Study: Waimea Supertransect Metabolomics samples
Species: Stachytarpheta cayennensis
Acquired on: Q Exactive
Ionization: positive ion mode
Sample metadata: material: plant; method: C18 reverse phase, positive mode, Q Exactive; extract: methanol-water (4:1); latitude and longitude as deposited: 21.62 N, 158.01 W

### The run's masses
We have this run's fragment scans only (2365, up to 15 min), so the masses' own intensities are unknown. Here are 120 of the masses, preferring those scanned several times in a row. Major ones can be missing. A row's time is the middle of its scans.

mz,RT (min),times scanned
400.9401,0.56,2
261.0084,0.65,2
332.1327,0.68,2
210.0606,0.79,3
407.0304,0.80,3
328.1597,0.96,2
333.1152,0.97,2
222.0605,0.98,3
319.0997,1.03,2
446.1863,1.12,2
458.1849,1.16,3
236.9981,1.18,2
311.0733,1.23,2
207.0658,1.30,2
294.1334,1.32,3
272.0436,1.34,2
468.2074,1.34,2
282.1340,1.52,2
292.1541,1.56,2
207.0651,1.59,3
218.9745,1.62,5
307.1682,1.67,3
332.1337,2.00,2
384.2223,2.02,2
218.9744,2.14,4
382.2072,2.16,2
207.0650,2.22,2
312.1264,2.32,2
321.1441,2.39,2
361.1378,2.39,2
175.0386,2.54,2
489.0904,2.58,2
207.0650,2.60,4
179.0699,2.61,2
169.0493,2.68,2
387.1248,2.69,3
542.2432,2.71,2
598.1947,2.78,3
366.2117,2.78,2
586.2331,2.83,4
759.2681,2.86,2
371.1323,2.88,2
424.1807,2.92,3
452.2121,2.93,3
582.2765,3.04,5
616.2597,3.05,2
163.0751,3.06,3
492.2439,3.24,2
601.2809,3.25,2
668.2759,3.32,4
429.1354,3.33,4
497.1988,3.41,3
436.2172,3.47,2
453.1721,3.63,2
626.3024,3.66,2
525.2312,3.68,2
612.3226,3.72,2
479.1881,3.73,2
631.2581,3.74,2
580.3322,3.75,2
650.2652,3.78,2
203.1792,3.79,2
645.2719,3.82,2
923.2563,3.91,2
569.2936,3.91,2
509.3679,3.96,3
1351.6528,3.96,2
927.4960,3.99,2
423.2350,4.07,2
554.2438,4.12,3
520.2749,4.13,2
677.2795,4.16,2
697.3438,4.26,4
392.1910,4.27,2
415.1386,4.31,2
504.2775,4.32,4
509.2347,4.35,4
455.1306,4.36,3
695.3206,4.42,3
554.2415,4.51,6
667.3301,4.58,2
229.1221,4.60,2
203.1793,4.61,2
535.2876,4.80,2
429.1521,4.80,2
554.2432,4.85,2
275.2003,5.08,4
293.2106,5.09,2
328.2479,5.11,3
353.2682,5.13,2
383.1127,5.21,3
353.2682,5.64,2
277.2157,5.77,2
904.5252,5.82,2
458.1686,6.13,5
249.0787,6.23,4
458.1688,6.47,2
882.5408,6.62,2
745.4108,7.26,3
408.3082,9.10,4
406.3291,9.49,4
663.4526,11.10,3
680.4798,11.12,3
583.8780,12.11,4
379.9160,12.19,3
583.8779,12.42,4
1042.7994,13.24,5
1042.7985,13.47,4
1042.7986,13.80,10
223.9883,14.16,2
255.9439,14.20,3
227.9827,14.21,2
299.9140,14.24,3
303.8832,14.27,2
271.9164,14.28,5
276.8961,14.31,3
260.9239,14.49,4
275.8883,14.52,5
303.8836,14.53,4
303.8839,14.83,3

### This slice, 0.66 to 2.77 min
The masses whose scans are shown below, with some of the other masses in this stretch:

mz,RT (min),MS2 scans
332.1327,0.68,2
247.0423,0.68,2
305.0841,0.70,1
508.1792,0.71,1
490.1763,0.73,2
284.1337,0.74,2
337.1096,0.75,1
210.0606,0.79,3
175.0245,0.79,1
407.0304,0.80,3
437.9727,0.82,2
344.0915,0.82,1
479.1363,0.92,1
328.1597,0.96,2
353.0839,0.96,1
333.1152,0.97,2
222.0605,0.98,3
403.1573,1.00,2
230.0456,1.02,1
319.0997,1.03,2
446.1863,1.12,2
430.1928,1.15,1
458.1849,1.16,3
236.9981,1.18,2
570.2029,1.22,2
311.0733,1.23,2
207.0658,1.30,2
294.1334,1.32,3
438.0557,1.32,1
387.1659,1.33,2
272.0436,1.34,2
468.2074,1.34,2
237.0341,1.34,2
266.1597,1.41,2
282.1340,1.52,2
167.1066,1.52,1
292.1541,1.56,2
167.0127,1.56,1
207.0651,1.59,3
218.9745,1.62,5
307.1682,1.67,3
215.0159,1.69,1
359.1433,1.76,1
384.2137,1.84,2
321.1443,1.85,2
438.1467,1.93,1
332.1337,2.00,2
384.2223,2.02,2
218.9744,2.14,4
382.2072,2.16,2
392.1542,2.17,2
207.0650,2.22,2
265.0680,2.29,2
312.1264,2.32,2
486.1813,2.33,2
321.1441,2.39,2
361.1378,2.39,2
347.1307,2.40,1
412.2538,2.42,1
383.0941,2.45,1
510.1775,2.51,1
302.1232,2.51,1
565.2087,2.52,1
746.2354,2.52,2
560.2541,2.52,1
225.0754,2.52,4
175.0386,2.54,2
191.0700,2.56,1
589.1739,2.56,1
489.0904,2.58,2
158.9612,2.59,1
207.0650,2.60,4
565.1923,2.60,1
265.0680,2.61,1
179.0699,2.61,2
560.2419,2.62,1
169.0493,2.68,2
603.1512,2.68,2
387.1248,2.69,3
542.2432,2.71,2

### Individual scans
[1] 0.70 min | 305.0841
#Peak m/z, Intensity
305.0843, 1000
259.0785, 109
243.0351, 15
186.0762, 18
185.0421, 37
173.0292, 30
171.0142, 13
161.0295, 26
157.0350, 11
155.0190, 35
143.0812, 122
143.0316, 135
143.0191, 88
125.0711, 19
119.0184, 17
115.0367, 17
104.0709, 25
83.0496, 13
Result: Tentative composition C10H18NaO9+. (p = 0.80).
Fragment ions: 305.0843 C10H18NaO9+ precursor; 259.0785 C9H16NaO7+ (CH2O2 lost); 185.0421 C6H10NaO5+ (C4H8O4 lost); 143.0316 C4H8NaO4+ (C6H10O5 lost); 115.0367 C3H8NaO3+ (C7H10O6 lost); 83.0496 C5H7O+

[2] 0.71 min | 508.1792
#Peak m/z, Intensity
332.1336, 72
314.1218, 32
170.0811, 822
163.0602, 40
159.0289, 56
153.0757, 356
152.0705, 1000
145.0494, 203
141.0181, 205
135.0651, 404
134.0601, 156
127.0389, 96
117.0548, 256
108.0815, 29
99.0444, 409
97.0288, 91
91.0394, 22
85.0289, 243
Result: By mass alone: 170.0811 C8H12NO3+, 159.0289 C6H7O5+, 152.0705 C8H10NO2+, 145.0494 C6H9O4+, 141.0181 C6H5O4+, 135.0651 C5H11O4+, 127.0389 C6H7O3+, 117.0548 C5H9O3+, 99.0444 C5H7O2+, 97.0288 C5H5O2+, 85.0289 C4H5O2+. Ranked ion formulas (unconfirmed): C24H30NO11+ 0.17. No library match.

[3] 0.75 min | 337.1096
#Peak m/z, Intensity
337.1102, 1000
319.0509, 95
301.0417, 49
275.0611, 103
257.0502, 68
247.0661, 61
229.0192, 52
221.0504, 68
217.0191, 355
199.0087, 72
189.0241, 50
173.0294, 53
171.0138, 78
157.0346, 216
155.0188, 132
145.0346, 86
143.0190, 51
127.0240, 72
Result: Tentative composition C11H22NaO10+. This ion alone may not settle the call. (p = 0.62).
Fragment ions: 337.1102 C11H22NaO10+ precursor; 257.0502 C7H13O10+ (C4H9Na lost); 247.0661 C6H15O10+ (C5H7Na lost)

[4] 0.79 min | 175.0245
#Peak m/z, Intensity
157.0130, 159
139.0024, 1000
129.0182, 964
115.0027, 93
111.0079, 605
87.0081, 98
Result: Precursor loses CH2O2 to 129.0182, CH2O2 + H2O to 111.0079. By mass alone: 129.0182 C5H5O4+, 115.0027 C4H3O4+, 111.0079 C5H3O3+, 87.0081 C3H3O3+. Formula: undetermined. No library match.

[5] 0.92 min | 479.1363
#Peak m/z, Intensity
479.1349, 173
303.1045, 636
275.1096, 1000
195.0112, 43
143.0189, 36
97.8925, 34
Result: Ion C17H28NaO14+, likely [M+Na]+ of C17H28O14; structure open. This ion alone may not settle the call. (p = 0.78).
Fragment ions: 479.1349 C17H28NaO14+ precursor; 303.1045 C11H20NaO8+ (C6H8O6 lost); 275.1096 C10H20NaO7+

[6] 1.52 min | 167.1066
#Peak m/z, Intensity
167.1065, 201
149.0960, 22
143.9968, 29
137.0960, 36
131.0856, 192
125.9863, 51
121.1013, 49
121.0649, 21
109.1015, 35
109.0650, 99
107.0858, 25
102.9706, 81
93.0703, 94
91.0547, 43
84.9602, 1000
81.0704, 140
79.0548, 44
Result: Ion C10H15O2+, likely [M+H]+ of C10H14O2; structure open. Some main peaks are unassigned, so the spectrum may be mixed.

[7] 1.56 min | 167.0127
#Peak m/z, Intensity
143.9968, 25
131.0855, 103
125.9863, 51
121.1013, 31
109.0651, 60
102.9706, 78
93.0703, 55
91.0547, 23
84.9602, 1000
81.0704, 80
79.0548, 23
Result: Probably not a sample metabolite as such: calcium adduct ion, CaC5H7N2O2+. (p = 0.76)

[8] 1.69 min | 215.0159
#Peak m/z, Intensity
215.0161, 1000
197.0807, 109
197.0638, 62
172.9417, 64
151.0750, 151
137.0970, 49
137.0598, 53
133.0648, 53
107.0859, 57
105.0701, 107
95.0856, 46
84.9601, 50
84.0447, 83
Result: Likely inorganic or metal-containing ion. This scan alone may not settle the call. (p = 0.78)

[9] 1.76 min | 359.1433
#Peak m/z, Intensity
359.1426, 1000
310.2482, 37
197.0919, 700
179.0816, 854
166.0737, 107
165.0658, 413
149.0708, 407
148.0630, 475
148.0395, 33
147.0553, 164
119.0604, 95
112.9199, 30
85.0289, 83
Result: Precursor loses C6H10O5 to 197.0919, C6H12O6 to 179.0816. By mass alone: 119.0604 C7H7N2+, 85.0289 C4H5O2+. Ranked ion formulas (unconfirmed): C15H23N2O8+ 0.11. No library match.

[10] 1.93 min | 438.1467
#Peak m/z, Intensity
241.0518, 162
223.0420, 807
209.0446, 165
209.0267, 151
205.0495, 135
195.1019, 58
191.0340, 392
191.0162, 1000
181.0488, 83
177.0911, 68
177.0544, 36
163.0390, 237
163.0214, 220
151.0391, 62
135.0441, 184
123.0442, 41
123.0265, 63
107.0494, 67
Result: By mass alone: 107.0494 C7H7O+. Formula: undetermined. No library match.

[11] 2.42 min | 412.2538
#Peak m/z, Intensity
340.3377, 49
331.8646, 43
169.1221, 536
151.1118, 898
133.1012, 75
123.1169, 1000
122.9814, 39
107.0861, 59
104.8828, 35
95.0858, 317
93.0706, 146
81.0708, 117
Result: Ranked ion formulas (unconfirmed): C18H38NO9+ 0.76. If right, neutral C18H34O9, [M+NH4]+. Assuming C18H38NO9+: fragment formulas: 169.1221 C10H17O2+, 151.1118 C10H15O+, 133.1012 C10H13+, 123.1169 C9H15+, 107.0861 C8H11+, 95.0858 C7H11+, 93.0706 C7H9+, 81.0708 C6H9+. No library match.

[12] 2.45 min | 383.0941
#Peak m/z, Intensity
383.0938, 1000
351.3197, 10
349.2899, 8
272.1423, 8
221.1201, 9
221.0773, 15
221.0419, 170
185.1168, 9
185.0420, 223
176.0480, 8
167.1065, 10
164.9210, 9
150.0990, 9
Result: Ion C15H20NaO10+, likely [M+Na]+ of C15H20O10; structure open. (p = 0.97).
Fragment ions: 383.0938 C15H20NaO10+ precursor; 221.0419 C9H10NaO5+ (C6H10O5 lost); 185.0420 C6H10NaO5+ (C9H10O5 lost); 167.1065 C10H15O2+
Ranked candidates for C15H20O10 [M+Na]+: Benzoic acid + 1O, 2MeO, O-Hex, COc1cc(C(=O)OC2OC(CO)C(O)C(O)C2O)cc(OC)c1O (0.07); Glucosyringic acid, COc1cc(C(=O)O)cc(OC)c1OC1OC(CO)C(O)C(O)C1O (0.07); not listed (0.86)

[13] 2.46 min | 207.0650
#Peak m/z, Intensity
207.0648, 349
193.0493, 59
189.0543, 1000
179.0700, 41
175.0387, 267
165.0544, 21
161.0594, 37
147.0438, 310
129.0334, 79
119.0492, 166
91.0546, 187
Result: Ion formula C11H11O4+; adduct and structure open. (p = 1.00).
Fragment ions: 207.0648 C11H11O4+ precursor; 193.0493 C10H9O4+ (CH2 lost); 189.0543 C11H9O3+ (H2O lost); 179.0700 C10H11O3+ (CO lost); 175.0387 C10H7O3+ (CH4O lost); 147.0438 C9H7O2+ (C2H4O2 lost); 129.0334 C9H5O+ (C2H6O3 lost); 119.0492 C8H7O+ (C3H4O3 lost); 91.0546 C7H7+ (C4H4O4 lost)

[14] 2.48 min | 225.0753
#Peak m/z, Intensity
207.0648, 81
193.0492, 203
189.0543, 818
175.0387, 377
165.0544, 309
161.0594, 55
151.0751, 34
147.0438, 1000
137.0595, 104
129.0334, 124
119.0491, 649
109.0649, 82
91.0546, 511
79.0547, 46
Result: Ion formula C11H13O5+; adduct and structure open. (p = 1.00).
Fragment ions: 207.0648 C11H11O4+ (H2O lost); 193.0492 C10H9O4+ (CH4O lost); 189.0543 C11H9O3+ (2 H2O lost); 175.0387 C10H7O3+; 165.0544 C9H9O3+ (C2H4O2 lost); 161.0594 C10H9O2+ (CH2O2 + H2O lost); 147.0438 C9H7O2+ (C2H6O3 lost); 137.0595 C8H9O2+ (C3H4O3 lost); 129.0334 C9H5O+; 119.0491 C8H7O+ (C3H6O4 lost); 109.0649 C7H9O+ (C4H4O4 lost); 91.0546 C7H7+ (C4H6O5 lost); 79.0547 C6H7+ (C5H6O5 lost)

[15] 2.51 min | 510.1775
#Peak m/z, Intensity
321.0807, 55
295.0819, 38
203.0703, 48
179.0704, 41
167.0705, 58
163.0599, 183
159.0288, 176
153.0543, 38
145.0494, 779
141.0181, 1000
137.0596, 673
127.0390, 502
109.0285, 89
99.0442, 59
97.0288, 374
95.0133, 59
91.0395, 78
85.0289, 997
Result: By mass alone: 167.0705 C9H11O3+, 159.0288 C6H7O5+, 145.0494 C6H9O4+, 141.0181 C6H5O4+, 127.0390 C6H7O3+, 109.0285 C6H5O2+, 99.0442 C5H7O2+, 97.0288 C5H5O2+, 95.0133 C5H3O2+, 91.0395 C3H7O3+, 85.0289 C4H5O2+. Formula: undetermined. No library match.

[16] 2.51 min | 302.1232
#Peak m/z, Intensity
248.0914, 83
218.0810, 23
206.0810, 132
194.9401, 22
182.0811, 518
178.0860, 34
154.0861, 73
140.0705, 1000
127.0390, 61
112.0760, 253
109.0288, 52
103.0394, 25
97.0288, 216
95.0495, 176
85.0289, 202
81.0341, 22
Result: Ion formula C13H20NO7+; adduct and structure open. (p = 1.00).
Fragment ions: 248.0914 C13H14NO4+ (3 H2O lost); 206.0810 C11H12NO3+; 182.0811 C9H12NO3+ (C4H8O4 lost); 154.0861 C8H12NO2+ (C5H8O5 lost); 140.0705 C7H10NO2+ (C6H10O5 lost); 127.0390 C6H7O3+ (C7H13NO4 lost); 112.0760 C6H10NO+ (C7H10O6 lost); 109.0288 C6H5O2+ (C7H15NO5 lost); 97.0288 C5H5O2+; 95.0495 C6H7O+; 85.0289 C4H5O2+

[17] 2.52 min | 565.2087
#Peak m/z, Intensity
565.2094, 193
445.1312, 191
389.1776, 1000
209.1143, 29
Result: Ion C22H38NaO15+, likely [M+Na]+ of C22H38O15; structure open. This ion alone may not settle the call. (p = 0.93).
Fragment ions: 565.2094 C22H38NaO15+ precursor; 445.1312 C17H26NaO12+ (C5H12O3 lost); 389.1776 C16H30NaO9+ (C6H8O6 lost)

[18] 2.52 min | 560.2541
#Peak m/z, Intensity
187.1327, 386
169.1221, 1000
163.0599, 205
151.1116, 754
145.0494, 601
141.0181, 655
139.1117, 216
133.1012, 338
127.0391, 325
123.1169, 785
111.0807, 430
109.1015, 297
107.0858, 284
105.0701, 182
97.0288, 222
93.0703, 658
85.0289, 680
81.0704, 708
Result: Appears at about the same time as scan 17, and together they fit one molecule, C22H38O15, as [M+Na]+ there and [M+NH4]+ here. The ion is then C22H42NO15+.
Fragment ions: 187.1327 C10H19O3+; 169.1221 C10H17O2+; 163.0599 C6H11O5+; 151.1116 C10H15O+; 145.0494 C6H9O4+; 141.0181 C6H5O4+; 139.1117 C9H15O+; 133.1012 C10H13+; 127.0391 C6H7O3+; 123.1169 C9H15+; 111.0807 C7H11O+; 109.1015 C8H13+; 107.0858 C8H11+; 105.0701 C8H9+; 97.0288 C5H5O2+; 93.0703 C7H9+; 85.0289 C4H5O2+; 81.0704 C6H9+

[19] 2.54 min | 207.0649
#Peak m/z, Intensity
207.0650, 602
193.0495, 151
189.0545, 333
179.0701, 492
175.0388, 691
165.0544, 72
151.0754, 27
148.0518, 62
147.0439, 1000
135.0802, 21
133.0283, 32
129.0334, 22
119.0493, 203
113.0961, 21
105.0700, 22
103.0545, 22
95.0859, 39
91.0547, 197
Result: Ion formula C11H11O4+; adduct and structure open. (p = 1.00).
Fragment ions: 207.0650 C11H11O4+ precursor; 193.0495 C10H9O4+ (CH2 lost); 189.0545 C11H9O3+ (H2O lost); 179.0701 C10H11O3+ (CO lost); 175.0388 C10H7O3+ (CH4O lost); 165.0544 C9H9O3+ (C2H2O lost); 147.0439 C9H7O2+ (C2H4O2 lost); 119.0493 C8H7O+ (C3H4O3 lost); 91.0547 C7H7+ (C4H4O4 lost)

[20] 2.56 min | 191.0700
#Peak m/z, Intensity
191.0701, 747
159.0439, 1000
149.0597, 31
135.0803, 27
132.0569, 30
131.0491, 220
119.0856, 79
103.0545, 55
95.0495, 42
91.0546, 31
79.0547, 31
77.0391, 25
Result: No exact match. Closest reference: Sinapyl alcohol, COc1cc(C=CCO)cc(OC)c1O ([M+H-H2O]+ 193.0859), shifted by -2.0157 (-H2). 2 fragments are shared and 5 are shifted. Ion formula C11H11O3+. Treat the relationship as a lead only.
Fragment ions: 191.0701 C11H11O3+ precursor; 159.0439 C10H7O2+ (CH4O lost); 149.0597 C9H9O2+ (C2H2O lost); 135.0803 C9H11O+ (C2O2 lost); 131.0491 C9H7O+ (C2H4O2 lost); 119.0856 C9H11+ (C2O3 lost); 103.0545 C8H7+ (C3H4O3 lost); 95.0495 C6H7O+ (C5H4O2 lost); 91.0546 C7H7+ (C4H4O3 lost); 79.0547 C6H7+ (C5H4O3 lost); 77.0391 C6H5+ (C5H6O3 lost)

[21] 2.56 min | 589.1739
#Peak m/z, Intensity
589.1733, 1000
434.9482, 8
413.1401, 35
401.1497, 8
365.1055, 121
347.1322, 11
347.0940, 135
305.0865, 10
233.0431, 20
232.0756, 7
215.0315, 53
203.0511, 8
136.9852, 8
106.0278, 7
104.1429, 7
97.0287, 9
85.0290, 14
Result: Ion C23H34NaO16+, likely [M+Na]+ of C23H34O16; structure open. (p = 0.97).
Fragment ions: 589.1733 C23H34NaO16+ precursor; 365.1055 C12H22NaO11+; 347.1322 C13H24NaO9+; 305.0865 C12H17O9+; 233.0431 C10H10NaO5+; 215.0315 C10H8NaO4+; 136.9852 C4H2NaO4+; 97.0287 C5H5O2+; 85.0290 C4H5O2+

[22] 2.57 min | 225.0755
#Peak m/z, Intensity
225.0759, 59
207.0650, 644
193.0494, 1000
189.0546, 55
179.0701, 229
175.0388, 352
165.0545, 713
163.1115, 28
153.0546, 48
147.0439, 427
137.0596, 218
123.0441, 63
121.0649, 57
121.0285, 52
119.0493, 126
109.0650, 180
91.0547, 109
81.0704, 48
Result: Ion formula C11H13O5+; adduct and structure open. (p = 1.00).
Fragment ions: 225.0759 C11H13O5+ precursor; 207.0650 C11H11O4+ (H2O lost); 193.0494 C10H9O4+ (CH4O lost); 189.0546 C11H9O3+ (2 H2O lost); 179.0701 C10H11O3+ (CH2O2 lost); 175.0388 C10H7O3+; 165.0545 C9H9O3+ (C2H4O2 lost); 153.0546 C8H9O3+ (C3H4O2 lost); 147.0439 C9H7O2+ (C2H6O3 lost); 137.0596 C8H9O2+ (C3H4O3 lost); 123.0441 C7H7O2+ (C4H6O3 lost); 121.0649 C8H9O+ (C3H4O4 lost); 121.0285 C7H5O2+ (C4H8O3 lost); 119.0493 C8H7O+ (C3H6O4 lost); 109.0650 C7H9O+ (C4H4O4 lost); 91.0547 C7H7+ (C4H6O5 lost); 81.0704 C6H9+ (C5H4O5 lost)

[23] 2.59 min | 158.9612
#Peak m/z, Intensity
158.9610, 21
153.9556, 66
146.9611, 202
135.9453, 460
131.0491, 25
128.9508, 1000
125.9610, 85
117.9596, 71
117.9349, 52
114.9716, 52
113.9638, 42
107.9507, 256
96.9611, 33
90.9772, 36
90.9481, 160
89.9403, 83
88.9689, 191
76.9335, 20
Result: Likely inorganic or metal-containing ion. (p = 0.80)

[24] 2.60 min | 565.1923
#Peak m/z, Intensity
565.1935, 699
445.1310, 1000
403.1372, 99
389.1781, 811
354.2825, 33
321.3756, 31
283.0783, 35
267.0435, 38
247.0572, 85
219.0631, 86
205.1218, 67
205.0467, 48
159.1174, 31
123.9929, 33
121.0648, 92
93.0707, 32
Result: By mass alone: 121.0648 C8H9O+. Formula: undetermined. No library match.

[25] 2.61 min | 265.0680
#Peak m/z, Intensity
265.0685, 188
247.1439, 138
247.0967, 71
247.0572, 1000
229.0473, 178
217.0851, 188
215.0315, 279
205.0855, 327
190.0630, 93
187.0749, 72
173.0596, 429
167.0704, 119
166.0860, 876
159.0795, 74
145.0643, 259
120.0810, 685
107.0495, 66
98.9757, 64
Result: Precursor loses H2O to 247.0572, 2 H2O to 229.0473. By mass alone: 167.0704 C9H11O3+, 107.0495 C7H7O+. Ranked ion formulas (unconfirmed): C9H17N2O3S2+ 0.25. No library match.

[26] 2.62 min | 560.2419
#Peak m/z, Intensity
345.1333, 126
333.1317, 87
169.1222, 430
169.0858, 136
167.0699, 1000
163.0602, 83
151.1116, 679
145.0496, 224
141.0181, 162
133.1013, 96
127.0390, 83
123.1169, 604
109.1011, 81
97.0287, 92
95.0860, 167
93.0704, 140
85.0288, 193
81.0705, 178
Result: By mass alone: 169.1222 C10H17O2+, 163.0602 C6H11O5+, 151.1116 C10H15O+, 145.0496 C6H9O4+, 133.1013 C10H13+, 127.0390 C6H7O3+, 123.1169 C9H15+, 109.1011 C8H13+, 97.0287 C5H5O2+, 95.0860 C7H11+, 93.0704 C7H9+, 85.0288 C4H5O2+, 81.0705 C6H9+. Formula: undetermined. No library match.

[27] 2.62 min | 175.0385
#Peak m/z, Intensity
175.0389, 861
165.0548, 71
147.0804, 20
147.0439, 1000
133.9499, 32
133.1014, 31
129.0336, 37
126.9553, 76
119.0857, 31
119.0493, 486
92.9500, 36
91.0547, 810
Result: Ion formula C10H7O3+; adduct and structure open. (p = 1.00).
Fragment ions: 175.0389 C10H7O3+ precursor; 147.0439 C9H7O2+ (CO lost); 119.0493 C8H7O+ (C2O2 lost); 91.0547 C7H7+ (C3O3 lost)

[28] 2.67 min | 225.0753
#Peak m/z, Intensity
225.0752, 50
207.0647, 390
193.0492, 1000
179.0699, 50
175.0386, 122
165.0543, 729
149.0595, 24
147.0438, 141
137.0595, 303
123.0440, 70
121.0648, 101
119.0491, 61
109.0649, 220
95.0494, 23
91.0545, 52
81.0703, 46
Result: Ion formula C11H13O5+; adduct and structure open. Possibly formed in the source. (p = 1.00).
Fragment ions: 225.0752 C11H13O5+ precursor; 207.0647 C11H11O4+ (H2O lost); 193.0492 C10H9O4+ (CH4O lost); 179.0699 C10H11O3+ (CH2O2 lost); 175.0386 C10H7O3+; 165.0543 C9H9O3+ (C2H4O2 lost); 147.0438 C9H7O2+ (C2H6O3 lost); 137.0595 C8H9O2+ (C3H4O3 lost); 123.0440 C7H7O2+ (C4H6O3 lost); 121.0648 C8H9O+ (C3H4O4 lost); 119.0491 C8H7O+ (C3H6O4 lost); 109.0649 C7H9O+ (C4H4O4 lost); 91.0545 C7H7+ (C4H6O5 lost); 81.0703 C6H9+ (C5H4O5 lost)

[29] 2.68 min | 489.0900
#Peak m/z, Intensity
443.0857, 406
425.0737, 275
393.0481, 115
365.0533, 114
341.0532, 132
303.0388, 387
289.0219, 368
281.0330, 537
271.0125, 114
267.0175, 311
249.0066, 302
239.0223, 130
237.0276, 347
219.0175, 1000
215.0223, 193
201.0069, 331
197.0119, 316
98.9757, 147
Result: Likely metal adduct ion. (p = 0.58)

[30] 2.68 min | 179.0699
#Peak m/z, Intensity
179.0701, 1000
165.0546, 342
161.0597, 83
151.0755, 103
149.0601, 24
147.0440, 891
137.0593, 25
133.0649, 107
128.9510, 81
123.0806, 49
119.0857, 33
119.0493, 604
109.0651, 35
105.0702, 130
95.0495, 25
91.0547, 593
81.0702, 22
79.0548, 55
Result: Ion formula C10H11O3+; adduct and structure open. (p = 1.00).
Fragment ions: 179.0701 C10H11O3+ precursor; 165.0546 C9H9O3+ (CH2 lost); 161.0597 C10H9O2+ (H2O lost); 151.0755 C9H11O2+ (CO lost); 147.0440 C9H7O2+ (CH4O lost); 133.0649 C9H9O+ (CH2O2 lost); 123.0806 C8H11O+ (C2O2 lost); 119.0493 C8H7O+ (C2H4O2 lost); 105.0702 C8H9+ (C2H2O3 lost); 91.0547 C7H7+ (C3H4O3 lost); 79.0548 C6H7+ (C4H4O3 lost)

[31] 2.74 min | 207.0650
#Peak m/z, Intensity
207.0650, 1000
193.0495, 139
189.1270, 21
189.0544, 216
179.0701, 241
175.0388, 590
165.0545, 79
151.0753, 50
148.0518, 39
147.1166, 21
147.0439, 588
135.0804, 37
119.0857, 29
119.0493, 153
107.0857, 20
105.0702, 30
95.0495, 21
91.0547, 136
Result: Ion formula C11H11O4+; adduct and structure open. Possibly formed in the source. (p = 1.00).
Fragment ions: 207.0650 C11H11O4+ precursor; 193.0495 C10H9O4+ (CH2 lost); 189.0544 C11H9O3+ (H2O lost); 179.0701 C10H11O3+ (CO lost); 175.0388 C10H7O3+ (CH4O lost); 165.0545 C9H9O3+ (C2H2O lost); 151.0753 C9H11O2+ (C2O2 lost); 147.0439 C9H7O2+ (C2H4O2 lost); 135.0804 C9H11O+ (C2O3 lost); 119.0857 C9H11+ (C2O4 lost); 119.0493 C8H7O+ (C3H4O3 lost); 105.0702 C8H9+ (C3H2O4 lost); 91.0547 C7H7+ (C4H4O4 lost)

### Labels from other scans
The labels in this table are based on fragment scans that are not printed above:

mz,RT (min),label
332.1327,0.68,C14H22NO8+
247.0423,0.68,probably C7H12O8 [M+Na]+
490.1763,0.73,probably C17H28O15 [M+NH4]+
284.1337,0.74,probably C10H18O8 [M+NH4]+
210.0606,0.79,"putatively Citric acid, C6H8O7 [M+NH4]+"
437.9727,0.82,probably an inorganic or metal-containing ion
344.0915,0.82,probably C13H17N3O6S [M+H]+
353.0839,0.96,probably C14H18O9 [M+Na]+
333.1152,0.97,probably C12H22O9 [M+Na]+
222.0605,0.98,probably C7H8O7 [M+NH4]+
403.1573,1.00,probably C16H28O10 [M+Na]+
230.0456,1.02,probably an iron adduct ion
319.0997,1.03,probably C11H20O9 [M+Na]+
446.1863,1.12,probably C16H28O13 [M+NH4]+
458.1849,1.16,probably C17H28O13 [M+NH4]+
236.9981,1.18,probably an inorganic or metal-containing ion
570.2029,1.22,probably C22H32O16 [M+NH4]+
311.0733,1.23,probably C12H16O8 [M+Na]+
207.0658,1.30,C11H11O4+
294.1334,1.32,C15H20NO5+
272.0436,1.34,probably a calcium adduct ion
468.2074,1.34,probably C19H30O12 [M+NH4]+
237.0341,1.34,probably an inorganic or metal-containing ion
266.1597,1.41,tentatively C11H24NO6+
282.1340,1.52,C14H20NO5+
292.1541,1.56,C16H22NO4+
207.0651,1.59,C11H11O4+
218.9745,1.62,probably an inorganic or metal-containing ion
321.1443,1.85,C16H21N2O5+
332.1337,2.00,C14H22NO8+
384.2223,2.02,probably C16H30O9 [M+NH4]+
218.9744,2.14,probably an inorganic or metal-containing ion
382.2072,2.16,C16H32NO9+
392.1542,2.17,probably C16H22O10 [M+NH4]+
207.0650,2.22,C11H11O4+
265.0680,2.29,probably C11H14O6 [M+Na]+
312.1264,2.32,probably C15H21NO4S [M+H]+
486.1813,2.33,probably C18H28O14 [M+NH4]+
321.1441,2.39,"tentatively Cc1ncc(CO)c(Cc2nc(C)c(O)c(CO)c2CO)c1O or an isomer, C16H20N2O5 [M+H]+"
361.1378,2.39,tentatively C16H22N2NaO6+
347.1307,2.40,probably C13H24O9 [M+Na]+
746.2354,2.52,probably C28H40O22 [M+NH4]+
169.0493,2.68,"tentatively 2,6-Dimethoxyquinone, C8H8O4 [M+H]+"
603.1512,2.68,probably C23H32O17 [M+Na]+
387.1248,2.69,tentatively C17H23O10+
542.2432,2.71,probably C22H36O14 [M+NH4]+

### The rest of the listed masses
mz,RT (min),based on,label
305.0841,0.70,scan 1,tentatively C10H18NaO9+
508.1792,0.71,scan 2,unlabelled
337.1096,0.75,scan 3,tentatively C11H22NaO10+
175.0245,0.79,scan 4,unlabelled
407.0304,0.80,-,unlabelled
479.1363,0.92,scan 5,probably C17H28O14 [M+Na]+
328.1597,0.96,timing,probably [M+NH4]+ of the molecule that gives 333.1152 (C12H22O9)
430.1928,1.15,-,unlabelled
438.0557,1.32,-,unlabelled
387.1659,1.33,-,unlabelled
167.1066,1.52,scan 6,probably C10H14O2 [M+H]+ (the spectrum may be mixed)
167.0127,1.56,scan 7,probably a calcium adduct ion
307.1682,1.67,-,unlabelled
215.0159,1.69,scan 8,probably an inorganic or metal-containing ion
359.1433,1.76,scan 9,unlabelled
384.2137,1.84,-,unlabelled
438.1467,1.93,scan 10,unlabelled
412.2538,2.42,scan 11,unlabelled
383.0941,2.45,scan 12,probably C15H20O10 [M+Na]+
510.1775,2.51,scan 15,unlabelled
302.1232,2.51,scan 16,C13H20NO7+
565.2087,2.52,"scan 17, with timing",probably [M+Na]+ of the molecule that gives 560.2541 (C22H38O15)
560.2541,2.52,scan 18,probably C22H38O15 [M+NH4]+
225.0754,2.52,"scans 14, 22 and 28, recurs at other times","C11H13O5+ (perhaps background, or a peak's tail)"
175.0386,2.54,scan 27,C10H7O3+
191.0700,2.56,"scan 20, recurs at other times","C11H11O3+ (perhaps background, or a peak's tail)"
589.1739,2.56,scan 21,probably C23H34O16 [M+Na]+
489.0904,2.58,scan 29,probably a metal adduct ion
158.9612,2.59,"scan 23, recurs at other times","probably an inorganic or metal-containing ion (perhaps background, or a peak's tail)"
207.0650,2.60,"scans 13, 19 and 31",C11H11O4+
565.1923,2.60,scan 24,unlabelled
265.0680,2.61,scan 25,unlabelled
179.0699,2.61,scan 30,C10H11O3+
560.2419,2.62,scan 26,unlabelled

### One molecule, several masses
- At 0.97 min, 2 masses probably come from one molecule, C12H22O9: 333.1152 [M+Na]+ and 328.1597 [M+NH4]+.
- At 2.52 min, 2 masses probably come from one molecule, C22H38O15: 560.2541 [M+NH4]+ and 565.2087 [M+Na]+.